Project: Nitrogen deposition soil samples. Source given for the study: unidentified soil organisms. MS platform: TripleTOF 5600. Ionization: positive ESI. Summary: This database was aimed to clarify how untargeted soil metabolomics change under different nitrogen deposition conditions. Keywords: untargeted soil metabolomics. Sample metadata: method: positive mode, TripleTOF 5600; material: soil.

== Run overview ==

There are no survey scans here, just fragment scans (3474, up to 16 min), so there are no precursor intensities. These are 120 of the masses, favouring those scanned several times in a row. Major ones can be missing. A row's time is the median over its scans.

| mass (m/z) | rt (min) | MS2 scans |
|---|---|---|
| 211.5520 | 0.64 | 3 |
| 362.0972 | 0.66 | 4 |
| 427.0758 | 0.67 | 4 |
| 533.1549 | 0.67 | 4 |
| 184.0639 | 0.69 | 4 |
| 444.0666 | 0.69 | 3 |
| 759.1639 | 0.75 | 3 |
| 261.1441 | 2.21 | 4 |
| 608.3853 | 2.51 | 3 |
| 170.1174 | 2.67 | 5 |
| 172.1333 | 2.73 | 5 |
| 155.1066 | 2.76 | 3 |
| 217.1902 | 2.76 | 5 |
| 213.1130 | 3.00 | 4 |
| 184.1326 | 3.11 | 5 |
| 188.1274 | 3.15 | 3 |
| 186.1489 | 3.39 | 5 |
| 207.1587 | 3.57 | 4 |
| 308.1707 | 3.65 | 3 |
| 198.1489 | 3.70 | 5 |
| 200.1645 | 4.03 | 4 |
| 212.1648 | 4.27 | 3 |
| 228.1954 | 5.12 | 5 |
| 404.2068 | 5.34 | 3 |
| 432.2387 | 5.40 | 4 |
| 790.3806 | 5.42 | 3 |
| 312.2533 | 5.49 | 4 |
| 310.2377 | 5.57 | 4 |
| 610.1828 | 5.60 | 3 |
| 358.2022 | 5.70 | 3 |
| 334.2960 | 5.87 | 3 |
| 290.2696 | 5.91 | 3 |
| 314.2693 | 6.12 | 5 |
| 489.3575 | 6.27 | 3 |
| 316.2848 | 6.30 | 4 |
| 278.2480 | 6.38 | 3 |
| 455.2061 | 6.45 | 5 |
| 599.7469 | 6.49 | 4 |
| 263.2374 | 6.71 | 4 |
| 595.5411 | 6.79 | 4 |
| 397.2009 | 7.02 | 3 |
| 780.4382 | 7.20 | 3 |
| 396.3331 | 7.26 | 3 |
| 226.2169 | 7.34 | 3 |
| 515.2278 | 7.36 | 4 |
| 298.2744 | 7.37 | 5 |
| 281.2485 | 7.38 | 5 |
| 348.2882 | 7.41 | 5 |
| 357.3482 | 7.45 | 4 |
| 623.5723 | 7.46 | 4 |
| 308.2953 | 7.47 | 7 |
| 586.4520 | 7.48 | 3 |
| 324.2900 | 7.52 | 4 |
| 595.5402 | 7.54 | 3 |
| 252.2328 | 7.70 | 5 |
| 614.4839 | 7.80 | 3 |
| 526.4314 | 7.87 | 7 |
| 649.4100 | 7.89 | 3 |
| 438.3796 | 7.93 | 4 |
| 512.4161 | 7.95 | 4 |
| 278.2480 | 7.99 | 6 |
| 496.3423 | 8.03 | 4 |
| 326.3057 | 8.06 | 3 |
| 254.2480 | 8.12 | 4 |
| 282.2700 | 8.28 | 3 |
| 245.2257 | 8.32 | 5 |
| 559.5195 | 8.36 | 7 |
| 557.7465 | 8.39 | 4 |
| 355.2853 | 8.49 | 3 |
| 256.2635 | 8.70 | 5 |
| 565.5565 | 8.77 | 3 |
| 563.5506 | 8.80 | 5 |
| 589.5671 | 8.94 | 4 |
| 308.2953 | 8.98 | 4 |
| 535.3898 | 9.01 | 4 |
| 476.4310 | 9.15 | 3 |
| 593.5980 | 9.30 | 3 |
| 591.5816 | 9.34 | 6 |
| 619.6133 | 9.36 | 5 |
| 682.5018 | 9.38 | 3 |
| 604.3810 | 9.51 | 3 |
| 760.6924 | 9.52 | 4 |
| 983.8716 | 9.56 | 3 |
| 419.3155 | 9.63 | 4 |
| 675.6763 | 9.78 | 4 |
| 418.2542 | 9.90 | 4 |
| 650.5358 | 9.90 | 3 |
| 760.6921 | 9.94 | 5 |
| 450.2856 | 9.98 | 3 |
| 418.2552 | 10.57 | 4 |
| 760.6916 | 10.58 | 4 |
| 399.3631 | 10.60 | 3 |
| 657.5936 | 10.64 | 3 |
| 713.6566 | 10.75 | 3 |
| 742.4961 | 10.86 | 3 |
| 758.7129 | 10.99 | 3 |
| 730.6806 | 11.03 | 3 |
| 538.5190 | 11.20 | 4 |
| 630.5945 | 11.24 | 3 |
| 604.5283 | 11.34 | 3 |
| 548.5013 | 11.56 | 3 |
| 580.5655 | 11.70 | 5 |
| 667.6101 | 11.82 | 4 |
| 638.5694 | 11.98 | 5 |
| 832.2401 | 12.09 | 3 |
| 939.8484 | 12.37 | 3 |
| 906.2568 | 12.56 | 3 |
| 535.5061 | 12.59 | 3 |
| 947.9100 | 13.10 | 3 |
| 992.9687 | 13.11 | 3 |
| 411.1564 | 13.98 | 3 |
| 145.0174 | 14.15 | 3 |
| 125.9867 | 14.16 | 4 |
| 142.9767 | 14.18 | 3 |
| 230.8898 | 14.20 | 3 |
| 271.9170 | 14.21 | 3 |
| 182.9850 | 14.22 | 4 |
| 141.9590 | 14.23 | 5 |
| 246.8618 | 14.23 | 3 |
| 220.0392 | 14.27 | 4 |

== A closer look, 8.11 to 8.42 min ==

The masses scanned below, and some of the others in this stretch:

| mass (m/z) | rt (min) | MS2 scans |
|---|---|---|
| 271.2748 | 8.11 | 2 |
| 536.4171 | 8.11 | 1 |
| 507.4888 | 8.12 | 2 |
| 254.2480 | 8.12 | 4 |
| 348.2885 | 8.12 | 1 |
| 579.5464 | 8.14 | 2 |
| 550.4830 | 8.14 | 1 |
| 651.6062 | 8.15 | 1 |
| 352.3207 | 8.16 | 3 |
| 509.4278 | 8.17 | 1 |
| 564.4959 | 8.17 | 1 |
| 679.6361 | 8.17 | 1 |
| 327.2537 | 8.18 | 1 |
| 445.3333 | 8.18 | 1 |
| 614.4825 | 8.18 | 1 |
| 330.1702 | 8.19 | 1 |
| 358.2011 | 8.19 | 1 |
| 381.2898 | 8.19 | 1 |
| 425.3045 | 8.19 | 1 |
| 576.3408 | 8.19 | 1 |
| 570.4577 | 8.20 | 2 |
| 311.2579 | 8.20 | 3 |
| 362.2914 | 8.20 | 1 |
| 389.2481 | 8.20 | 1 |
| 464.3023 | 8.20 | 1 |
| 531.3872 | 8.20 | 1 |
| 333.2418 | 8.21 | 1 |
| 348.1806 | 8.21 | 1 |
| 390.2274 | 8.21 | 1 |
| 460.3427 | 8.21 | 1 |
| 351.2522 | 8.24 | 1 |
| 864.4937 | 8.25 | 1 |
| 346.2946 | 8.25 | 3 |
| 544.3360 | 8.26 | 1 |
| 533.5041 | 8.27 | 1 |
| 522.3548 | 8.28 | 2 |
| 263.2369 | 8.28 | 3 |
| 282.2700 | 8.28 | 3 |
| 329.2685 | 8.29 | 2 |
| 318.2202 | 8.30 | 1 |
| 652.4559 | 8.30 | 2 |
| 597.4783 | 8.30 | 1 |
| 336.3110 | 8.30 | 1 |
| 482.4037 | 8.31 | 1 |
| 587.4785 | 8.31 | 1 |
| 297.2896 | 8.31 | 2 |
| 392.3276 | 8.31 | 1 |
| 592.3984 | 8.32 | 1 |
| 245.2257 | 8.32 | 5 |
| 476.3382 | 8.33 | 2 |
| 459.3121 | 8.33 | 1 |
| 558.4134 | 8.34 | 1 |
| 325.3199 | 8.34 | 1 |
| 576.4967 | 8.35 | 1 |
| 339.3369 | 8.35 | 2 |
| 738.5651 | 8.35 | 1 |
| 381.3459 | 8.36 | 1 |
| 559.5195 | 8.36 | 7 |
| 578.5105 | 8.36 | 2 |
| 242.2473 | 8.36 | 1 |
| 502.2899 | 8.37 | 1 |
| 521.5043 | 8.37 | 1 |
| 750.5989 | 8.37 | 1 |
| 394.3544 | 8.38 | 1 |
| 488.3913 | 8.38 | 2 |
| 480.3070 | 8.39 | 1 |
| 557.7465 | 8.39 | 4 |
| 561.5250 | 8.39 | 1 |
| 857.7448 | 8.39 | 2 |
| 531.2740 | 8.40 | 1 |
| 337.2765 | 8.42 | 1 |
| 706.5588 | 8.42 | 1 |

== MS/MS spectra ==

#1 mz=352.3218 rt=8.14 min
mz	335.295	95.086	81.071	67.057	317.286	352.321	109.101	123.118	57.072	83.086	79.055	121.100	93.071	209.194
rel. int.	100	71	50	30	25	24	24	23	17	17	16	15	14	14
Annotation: Likely formula C22H38O2 ([M+NH4]+, ion C22H42NO2+). (p = 0.90). Likely class: Fatty Acyls.
Fragment ions: 79.055 C6H7+ | 81.071 C6H9+ | 83.086 C6H11+ | 95.086 C7H11+ | 109.101 C8H13+ | 123.118 C9H15+ | 317.286 C22H37O+ (H2O + NH3 lost) | 335.295 C22H39O2+ (NH3 lost) | 352.321 C22H42NO2+ precursor

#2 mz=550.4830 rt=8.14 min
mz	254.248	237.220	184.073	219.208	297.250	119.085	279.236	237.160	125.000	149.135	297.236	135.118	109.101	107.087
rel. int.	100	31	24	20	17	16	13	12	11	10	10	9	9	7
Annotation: Composition C34H64NO4+; not identified further. (p = 0.92).
Fragment ions: 107.087 C8H11+ | 109.101 C8H13+ | 119.085 C9H11+ | 237.220 C16H29O+ | 254.248 C16H32NO+

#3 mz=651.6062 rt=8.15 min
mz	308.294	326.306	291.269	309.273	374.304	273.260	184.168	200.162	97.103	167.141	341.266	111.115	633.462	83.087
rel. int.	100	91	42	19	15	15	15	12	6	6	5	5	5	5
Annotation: Best ion formula, uncertain: C40H79N2O4+. (p = 0.84).
Fragment ions: 184.168 C11H22NO+ | 273.260 C20H33+ | 291.269 C20H35O+ | 308.294 C20H38NO+ | 326.306 C20H40NO2+ | 341.266 C20H37O4+

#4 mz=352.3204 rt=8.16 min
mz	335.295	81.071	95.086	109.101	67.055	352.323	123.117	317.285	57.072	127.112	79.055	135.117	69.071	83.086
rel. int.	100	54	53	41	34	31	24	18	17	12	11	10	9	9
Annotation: Tentatively the lipid FA 22:3 (C22H38O2, [M+NH4]+). (p = 0.50).
Fragment ions: 67.055 C5H7+ | 79.055 C6H7+ | 81.071 C6H9+ | 83.086 C6H11+ | 95.086 C7H11+ | 109.101 C8H13+ | 123.117 C9H15+ | 127.112 C8H15O+ | 135.117 C10H15+ | 317.285 C22H37O+ (H2O + NH3 lost) | 335.295 C22H39O2+ (NH3 lost) | 352.323 C22H42NO2+ precursor

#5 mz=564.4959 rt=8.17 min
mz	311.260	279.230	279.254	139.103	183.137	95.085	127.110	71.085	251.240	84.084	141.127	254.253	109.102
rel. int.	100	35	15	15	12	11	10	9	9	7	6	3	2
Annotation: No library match. Formula: undetermined. Low-mass fragments fit 95.085 C7H11+, 71.085 C5H11+.

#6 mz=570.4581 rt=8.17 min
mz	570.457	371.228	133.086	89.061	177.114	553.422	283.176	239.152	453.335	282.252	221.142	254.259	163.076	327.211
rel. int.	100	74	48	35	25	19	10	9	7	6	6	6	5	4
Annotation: Composition C29H64NO9+; not identified further. (p = 0.97). Likely class: Organooxygen compounds.
Fragment ions: 89.061 C4H9O2+ | 133.086 C6H13O3+ | 163.076 C10H11O2+ | 177.114 C11H15NO+• | 239.152 C13H21NO3+• | 283.176 C12H27O7+ | 371.228 C16H35O9+ | 570.457 C29H64NO9+ precursor

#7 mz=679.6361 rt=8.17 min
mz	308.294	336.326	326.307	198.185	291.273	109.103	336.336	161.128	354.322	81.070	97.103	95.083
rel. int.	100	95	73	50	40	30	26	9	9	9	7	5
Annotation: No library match. Ranked ion formulas (unconfirmed): C42H83N2O4+ 0.50. Top candidate: [M+H]+ of C42H82N2O4. Under C42H83N2O4+: fragment formulas: 336.326 C22H42NO+, 326.307 C20H40NO2+, 308.294 C20H38NO+, 198.185 C12H24NO+, 161.128 C7H17N2O2+, 81.070 C6H9+.

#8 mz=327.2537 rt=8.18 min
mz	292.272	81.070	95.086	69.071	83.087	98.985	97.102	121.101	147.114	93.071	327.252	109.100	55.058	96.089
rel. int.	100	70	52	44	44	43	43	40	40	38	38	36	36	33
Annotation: Composition C19H35O4+; not identified further. Much of the strong signal is not assigned to this ion.

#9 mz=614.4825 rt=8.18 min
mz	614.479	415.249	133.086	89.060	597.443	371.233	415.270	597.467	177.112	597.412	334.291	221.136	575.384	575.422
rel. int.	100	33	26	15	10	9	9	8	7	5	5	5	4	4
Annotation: Likely formula C31H64O10 ([M+NH4]+, ion C31H68NO10+).

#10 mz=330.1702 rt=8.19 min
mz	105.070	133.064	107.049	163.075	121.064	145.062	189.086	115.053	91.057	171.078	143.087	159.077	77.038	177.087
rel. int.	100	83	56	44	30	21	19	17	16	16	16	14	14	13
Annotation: Tentatively c1cc(OCC2CO2)ccc1Cc1ccc(OCC2CO2)cc1 or a related isomer (C19H20O4, [M+NH4]+). (p = 0.56).
Candidates for C19H20O4 [M+NH4]+, with the chance of each: c1cc(OCC2CO2)ccc1Cc1ccc(OCC2CO2)cc1, p=0.30 | c1ccc(OCC2CO2)c(Cc2ccccc2OCC2CO2)c1, p=0.12 | c1ccc(OCC2CO2)c(Cc2ccc(OCC3CO3)cc2)c1, p=0.07 | other, p=0.51
Fragment ions: 77.038 C6H5+ | 105.070 C8H9+ | 107.049 C7H7O+ | 115.053 C9H7+ | 121.064 C8H9O+ | 133.064 C9H9O+ | 143.087 C11H11+ | 163.075 C10H11O2+

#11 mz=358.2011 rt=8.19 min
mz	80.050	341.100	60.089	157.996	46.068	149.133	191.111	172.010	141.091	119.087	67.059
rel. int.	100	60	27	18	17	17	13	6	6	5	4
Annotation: Best ion formula, uncertain: C21H28NO4+.

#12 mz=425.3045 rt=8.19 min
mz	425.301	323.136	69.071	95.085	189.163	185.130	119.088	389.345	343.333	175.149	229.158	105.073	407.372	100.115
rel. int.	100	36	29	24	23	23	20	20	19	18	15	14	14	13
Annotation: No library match. Formula: undetermined. Low-mass fragments fit 69.071 C5H9+.

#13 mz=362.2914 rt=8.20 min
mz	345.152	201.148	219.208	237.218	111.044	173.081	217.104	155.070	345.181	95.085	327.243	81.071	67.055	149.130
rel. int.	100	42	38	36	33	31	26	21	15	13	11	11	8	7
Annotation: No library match. Formula: undetermined. Low-mass fragments fit 67.055 C5H7+.

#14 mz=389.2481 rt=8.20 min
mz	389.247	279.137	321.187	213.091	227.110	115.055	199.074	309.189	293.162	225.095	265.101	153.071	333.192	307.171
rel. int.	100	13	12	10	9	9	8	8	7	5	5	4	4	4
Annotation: Best ion formula, uncertain: C27H33O2+.

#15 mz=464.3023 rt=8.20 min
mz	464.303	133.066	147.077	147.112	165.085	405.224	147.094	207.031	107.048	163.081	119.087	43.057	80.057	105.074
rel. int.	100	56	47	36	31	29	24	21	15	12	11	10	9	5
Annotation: Composition C26H42NO6+; not identified further. A better scan would help confirm this.

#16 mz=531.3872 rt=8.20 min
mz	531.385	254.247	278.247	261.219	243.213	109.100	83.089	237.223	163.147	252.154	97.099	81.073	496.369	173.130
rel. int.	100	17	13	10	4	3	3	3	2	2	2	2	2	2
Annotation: Composition C27H56NaO8+; not identified further. This ion alone may not settle the call.

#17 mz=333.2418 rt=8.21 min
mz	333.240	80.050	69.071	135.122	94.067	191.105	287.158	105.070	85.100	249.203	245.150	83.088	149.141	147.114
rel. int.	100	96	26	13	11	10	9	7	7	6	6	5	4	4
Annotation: Best ion formula, uncertain: C19H34NaO3+. This ion alone may not settle the call.

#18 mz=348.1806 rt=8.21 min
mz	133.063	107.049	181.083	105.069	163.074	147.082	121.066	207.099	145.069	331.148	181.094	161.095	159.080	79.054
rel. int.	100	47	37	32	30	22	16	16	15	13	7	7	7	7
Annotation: Likely formula C19H22O5 ([M+NH4]+, ion C19H26NO5+).

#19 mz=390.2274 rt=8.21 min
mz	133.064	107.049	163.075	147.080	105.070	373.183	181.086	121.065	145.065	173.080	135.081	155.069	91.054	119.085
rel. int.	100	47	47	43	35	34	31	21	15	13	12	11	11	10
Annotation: Composition C22H32NO5+; not identified further. (p = 0.99).
Fragment ions: 91.054 C7H7+ | 105.070 C8H9+ | 107.049 C7H7O+ | 119.085 C9H11+ | 121.065 C8H9O+ | 133.064 C9H9O+ | 135.081 C9H11O+ | 145.065 C10H9O+ | 147.080 C10H11O+ | 155.069 C8H11O3+ | 163.075 C10H11O2+ | 173.080 C8H13O4+ | 181.086 C10H13O3+

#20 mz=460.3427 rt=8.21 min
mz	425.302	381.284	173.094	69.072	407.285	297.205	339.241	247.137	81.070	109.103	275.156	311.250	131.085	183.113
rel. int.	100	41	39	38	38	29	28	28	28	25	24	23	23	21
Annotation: Best ion formula, uncertain: C28H46NO4+.

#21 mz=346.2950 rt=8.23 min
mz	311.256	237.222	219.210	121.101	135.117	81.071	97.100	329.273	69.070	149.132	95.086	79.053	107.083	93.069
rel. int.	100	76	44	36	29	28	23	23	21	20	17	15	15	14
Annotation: Composition C19H40NO4+; not identified further. (p = 1.00). Likely class: Glycerolipids.
Fragment ions: 69.070 C5H9+ | 81.071 C6H9+ | 93.069 C7H9+ | 95.086 C7H11+ | 121.101 C9H13+ | 135.117 C10H15+ | 149.132 C11H17+ | 219.210 C16H27+ | 237.222 C16H29O+ | 311.256 C19H35O3+ (H2O + NH3 lost)

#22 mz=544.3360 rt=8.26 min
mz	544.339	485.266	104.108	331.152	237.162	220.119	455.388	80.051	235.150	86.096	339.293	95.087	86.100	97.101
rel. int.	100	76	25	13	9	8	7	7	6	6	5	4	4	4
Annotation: Tentatively the lipid LPC 18:1 (C26H52NO7P, [M+Na]+). This ion alone may not settle the call. (p = 0.51).
Fragment ions: 80.051 C5H6N+ | 86.096 C5H12N+ | 97.101 C7H13+ | 104.108 C5H14NO+ | 235.150 C18H19+ | 485.266 C23H43NaO7P+ (C3H9N lost) | 544.339 C26H52NNaO7P+ precursor

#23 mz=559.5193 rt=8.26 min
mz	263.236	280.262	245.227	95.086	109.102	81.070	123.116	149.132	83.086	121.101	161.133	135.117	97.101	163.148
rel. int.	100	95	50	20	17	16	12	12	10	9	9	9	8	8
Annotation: Composition C36H67N2O2+; not identified further. (p = 0.97).
Fragment ions: 81.070 C6H9+ | 83.086 C6H11+ | 95.086 C7H11+ | 97.101 C7H13+ | 109.102 C8H13+ | 121.101 C9H13+ | 123.116 C9H15+ | 135.117 C10H15+ | 149.132 C11H17+ | 161.133 C12H17+ | 163.148 C12H19+ | 245.227 C18H29+ | 263.236 C18H31O+ | 280.262 C18H34NO+

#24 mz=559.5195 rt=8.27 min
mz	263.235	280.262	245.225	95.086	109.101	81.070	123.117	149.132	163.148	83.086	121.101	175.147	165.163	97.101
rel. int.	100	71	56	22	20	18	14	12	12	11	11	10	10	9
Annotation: Composition C36H67N2O2+; not identified further. (p = 0.97).
Fragment ions: 81.070 C6H9+ | 83.086 C6H11+ | 95.086 C7H11+ | 97.101 C7H13+ | 109.101 C8H13+ | 121.101 C9H13+ | 123.117 C9H15+ | 149.132 C11H17+ | 163.148 C12H19+ | 165.163 C12H21+ | 175.147 C13H19+ | 245.225 C18H29+ | 263.235 C18H31O+ | 280.262 C18H34NO+

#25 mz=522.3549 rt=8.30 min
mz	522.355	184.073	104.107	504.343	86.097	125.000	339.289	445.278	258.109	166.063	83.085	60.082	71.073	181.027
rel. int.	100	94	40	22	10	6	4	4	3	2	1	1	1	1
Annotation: Appears at about the same time as scan 22, and together they fit one molecule, C26H52NO7P, as [M+Na]+ there and [M+H]+ here. Lipid: LPC 18:1 (C26H52NO7P, [M+H]+).
Fragment ions: 86.097 C5H12N+ | 104.107 C5H14NO+ | 125.000 C2H6O4P+ | 184.073 C5H15NO4P+ | 339.289 C21H39O3+ | 504.343 C26H51NO6P+ (H2O lost) | 522.355 C26H53NO7P+ precursor

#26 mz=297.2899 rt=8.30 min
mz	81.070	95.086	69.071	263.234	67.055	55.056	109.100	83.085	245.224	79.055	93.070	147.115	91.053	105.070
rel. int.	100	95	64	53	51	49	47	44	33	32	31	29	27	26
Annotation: Composition C18H37N2O+; not identified further. This ion alone may not settle the call. (p = 0.98).
Fragment ions: 67.055 C5H7+ | 69.071 C5H9+ | 79.055 C6H7+ | 81.070 C6H9+ | 83.085 C6H11+ | 91.053 C7H7+ | 93.070 C7H9+ | 95.086 C7H11+ | 105.070 C8H9+

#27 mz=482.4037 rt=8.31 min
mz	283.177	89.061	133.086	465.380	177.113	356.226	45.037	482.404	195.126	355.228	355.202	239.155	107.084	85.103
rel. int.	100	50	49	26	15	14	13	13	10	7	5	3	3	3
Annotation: Likely formula C25H52O7 ([M+NH4]+, ion C25H56NO7+). (p = 0.92).
Candidates for C25H52O7 [M+NH4]+, with the chance of each: CCCCCCCCCCCCCOCCOCCOCCOCCOCCOCCO, p=0.22 | CCCCCCCCCCCC(C)OCCOCCOCCOCCOCCOCCO (in silico), p=0.10 | other, p=0.68
Fragment ions: 195.126 C11H17NO2+• | 283.177 C12H27O7+ | 465.380 C25H53O7+ (NH3 lost) | 482.404 C25H56NO7+ precursor

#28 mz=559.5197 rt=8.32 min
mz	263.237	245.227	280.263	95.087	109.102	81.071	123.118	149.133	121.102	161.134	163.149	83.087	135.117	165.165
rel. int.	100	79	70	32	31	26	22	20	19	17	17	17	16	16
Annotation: Composition C36H67N2O2+; not identified further. (p = 0.97).
Fragment ions: 95.087 C7H11+ | 109.102 C8H13+ | 121.102 C9H13+ | 123.118 C9H15+ | 135.117 C10H15+ | 149.133 C11H17+ | 161.134 C12H17+ | 163.149 C12H19+ | 165.165 C12H21+ | 245.227 C18H29+ | 263.237 C18H31O+ | 280.263 C18H34NO+

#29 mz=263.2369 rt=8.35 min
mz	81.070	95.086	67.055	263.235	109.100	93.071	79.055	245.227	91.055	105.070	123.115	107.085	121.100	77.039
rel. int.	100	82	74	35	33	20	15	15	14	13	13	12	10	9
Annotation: Composition C18H31O+; not identified further. (p = 1.00).
Fragment ions: 67.055 C5H7+ | 77.039 C6H5+ | 79.055 C6H7+ | 81.070 C6H9+ | 91.055 C7H7+ | 93.071 C7H9+ | 95.086 C7H11+ | 105.070 C8H9+ | 107.085 C8H11+ | 109.100 C8H13+ | 245.227 C18H29+ (H2O lost) | 263.235 C18H31O+ precursor

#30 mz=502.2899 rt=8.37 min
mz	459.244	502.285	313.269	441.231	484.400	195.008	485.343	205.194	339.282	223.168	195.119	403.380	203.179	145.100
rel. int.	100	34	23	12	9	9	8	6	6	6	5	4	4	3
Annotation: Composition C23H46NNaO7P+; not identified further. This ion alone may not settle the call.

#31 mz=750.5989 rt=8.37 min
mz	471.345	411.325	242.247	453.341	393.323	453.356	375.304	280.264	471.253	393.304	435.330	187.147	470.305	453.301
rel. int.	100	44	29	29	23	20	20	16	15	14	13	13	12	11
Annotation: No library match. Ranked ion formulas (unconfirmed): C41H85NO8P+ 0.56. Top candidate: [M+H]+ of C41H84NO8P. Under C41H85NO8P+: fragment formulas: 471.345 C23H52O7P+, 453.301 C22H46O7P+, 280.264 C18H34NO+, 242.247 C15H32NO+, 187.147 C14H19+.

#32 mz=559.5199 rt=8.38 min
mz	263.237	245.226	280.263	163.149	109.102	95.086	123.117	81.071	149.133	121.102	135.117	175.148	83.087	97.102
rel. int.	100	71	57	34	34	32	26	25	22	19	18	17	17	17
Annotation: Composition C36H67N2O2+; not identified further. (p = 0.97).
Fragment ions: 81.071 C6H9+ | 83.087 C6H11+ | 95.086 C7H11+ | 97.102 C7H13+ | 109.102 C8H13+ | 121.102 C9H13+ | 123.117 C9H15+ | 135.117 C10H15+ | 149.133 C11H17+ | 163.149 C12H19+ | 175.148 C13H19+ | 245.226 C18H29+ | 263.237 C18H31O+ | 280.263 C18H34NO+

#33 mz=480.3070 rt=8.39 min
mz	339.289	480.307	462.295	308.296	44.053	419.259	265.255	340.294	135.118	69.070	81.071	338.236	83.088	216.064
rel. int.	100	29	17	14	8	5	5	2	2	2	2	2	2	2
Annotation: lysophosphatidylethanolamine; LPE 18:1; C23H46NO7P; [M+H]+.
Fragment ions: 308.296 C20H38NO+ | 339.289 C21H39O3+ | 462.295 C23H45NO6P+ (H2O lost) | 480.307 C23H47NO7P+ precursor

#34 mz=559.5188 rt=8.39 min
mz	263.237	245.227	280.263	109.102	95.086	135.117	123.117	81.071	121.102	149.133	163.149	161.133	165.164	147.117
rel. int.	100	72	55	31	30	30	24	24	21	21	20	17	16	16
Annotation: Composition C36H67N2O2+; not identified further. (p = 0.97).
Fragment ions: 81.071 C6H9+ | 95.086 C7H11+ | 109.102 C8H13+ | 121.102 C9H13+ | 123.117 C9H15+ | 135.117 C10H15+ | 147.117 C11H15+ | 149.133 C11H17+ | 161.133 C12H17+ | 163.149 C12H19+ | 165.164 C12H21+ | 245.227 C18H29+ | 263.237 C18H31O+ | 280.263 C18H34NO+

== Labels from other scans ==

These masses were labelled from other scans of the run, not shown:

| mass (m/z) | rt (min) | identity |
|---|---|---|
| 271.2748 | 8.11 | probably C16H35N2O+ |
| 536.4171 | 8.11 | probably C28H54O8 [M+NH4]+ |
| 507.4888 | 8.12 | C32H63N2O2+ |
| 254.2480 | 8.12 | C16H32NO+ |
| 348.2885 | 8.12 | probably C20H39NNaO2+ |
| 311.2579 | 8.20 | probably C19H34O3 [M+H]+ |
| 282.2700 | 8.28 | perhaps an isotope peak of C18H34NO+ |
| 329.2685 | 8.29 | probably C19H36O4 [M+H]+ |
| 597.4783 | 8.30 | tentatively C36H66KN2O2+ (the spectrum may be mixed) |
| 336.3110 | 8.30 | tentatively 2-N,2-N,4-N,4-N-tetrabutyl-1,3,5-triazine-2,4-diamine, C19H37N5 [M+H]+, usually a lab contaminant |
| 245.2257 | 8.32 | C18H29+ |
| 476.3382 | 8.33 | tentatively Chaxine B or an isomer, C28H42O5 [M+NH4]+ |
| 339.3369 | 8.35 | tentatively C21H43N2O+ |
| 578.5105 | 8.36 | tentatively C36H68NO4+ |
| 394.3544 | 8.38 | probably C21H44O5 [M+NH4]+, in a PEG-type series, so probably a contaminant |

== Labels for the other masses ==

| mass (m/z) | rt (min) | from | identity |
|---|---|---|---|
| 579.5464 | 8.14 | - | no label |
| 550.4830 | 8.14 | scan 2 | C34H64NO4+ |
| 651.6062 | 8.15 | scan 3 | tentatively C40H79N2O4+ |
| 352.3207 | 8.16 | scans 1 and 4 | tentatively FA 22:3, C22H38O2 [M+NH4]+ |
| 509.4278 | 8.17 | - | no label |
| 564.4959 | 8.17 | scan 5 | no label |
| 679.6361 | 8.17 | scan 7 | no label |
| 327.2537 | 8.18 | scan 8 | probably C19H35O4+ (the spectrum may be mixed) |
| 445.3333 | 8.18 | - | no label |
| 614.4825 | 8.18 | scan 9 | probably C31H64O10 [M+NH4]+, in a PEG-type series, so probably a contaminant |
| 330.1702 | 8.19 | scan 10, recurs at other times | tentatively c1cc(OCC2CO2)ccc1Cc1ccc(OCC2CO2)cc1 or an isomer, C19H20O4 [M+NH4]+, usually a lab contaminant (perhaps background, or a peak's tail) |
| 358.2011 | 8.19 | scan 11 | tentatively C21H28NO4+ |
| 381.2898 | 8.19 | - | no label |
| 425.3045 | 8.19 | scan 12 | no label |
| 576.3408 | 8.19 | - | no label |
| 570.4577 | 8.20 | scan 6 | C29H64NO9+, in a PEG-type series, so probably a contaminant |
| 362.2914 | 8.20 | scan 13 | no label |
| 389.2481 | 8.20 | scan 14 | tentatively C27H33O2+ |
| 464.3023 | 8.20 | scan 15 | probably C26H42NO6+ |
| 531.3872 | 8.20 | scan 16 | probably C27H56NaO8+ |
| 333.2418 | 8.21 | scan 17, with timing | probably [M+Na]+ of the molecule that gives 311.2579 (C19H34O3) |
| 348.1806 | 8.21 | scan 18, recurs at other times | probably C19H22O5 [M+NH4]+ (perhaps background, or a peak's tail) |
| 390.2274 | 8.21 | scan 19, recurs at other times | C22H32NO5+ (perhaps background, or a peak's tail) |
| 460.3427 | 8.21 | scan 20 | tentatively C28H46NO4+ |
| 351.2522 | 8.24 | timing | probably [M+Na]+ of the molecule that gives 329.2685 (C19H36O4) |
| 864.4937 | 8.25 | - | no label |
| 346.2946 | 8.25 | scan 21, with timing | probably [M+NH4]+ of the molecule that gives 329.2685 (C19H36O4) |
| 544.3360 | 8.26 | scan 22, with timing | probably [M+Na]+ of the molecule that gives 522.3548 (LPC 18:1) |
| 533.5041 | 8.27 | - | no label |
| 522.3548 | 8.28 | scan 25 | LPC 18:1, C26H52NO7P [M+H]+ |
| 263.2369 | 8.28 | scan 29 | C18H31O+ |
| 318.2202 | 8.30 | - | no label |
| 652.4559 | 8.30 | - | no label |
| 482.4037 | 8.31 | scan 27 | probably C25H52O7 [M+NH4]+, in a PEG-type series, so probably a contaminant |
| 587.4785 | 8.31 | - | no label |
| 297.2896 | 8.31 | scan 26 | probably C18H37N2O+ |
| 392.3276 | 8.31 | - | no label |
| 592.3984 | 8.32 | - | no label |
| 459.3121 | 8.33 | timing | probably [M+H]+ of the molecule that gives 476.3382 (tentatively Chaxine B or an isomer) |
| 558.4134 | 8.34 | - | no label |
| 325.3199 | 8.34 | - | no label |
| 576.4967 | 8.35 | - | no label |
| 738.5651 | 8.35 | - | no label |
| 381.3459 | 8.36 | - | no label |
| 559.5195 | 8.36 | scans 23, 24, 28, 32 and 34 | C36H67N2O2+ |
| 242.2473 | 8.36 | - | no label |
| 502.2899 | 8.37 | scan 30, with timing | probably [M+Na]+ of the molecule that gives 480.3070 (LPE 18:1) |
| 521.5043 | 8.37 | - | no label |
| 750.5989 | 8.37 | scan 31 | no label |
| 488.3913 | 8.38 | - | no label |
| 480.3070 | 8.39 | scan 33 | LPE 18:1, C23H46NO7P [M+H]+ |
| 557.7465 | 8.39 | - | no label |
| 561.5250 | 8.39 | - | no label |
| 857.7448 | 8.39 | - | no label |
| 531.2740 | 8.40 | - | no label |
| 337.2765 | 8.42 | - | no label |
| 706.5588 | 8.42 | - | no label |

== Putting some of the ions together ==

- At 8.20 min, 2 masses probably come from one molecule, C19H34O3: 311.2579 [M+H]+ and 333.2418 [M+Na]+.
- At 8.28 min, 2 masses probably come from one molecule, LPC 18:1 (C26H52NO7P): 522.3548 [M+H]+ and 544.3360 [M+Na]+.
- At 8.29 min, 3 masses probably come from one molecule, C19H36O4: 329.2685 [M+H]+, 351.2522 [M+Na]+ and 346.2946 [M+NH4]+.
- At 8.33 min, 2 masses probably come from one molecule, tentatively Chaxine B or an isomer (C28H42O5): 476.3382 [M+NH4]+ and 459.3121 [M+H]+.
- At 8.39 min, 2 masses probably come from one molecule, LPE 18:1 (C23H46NO7P): 480.3070 [M+H]+ and 502.2899 [M+Na]+.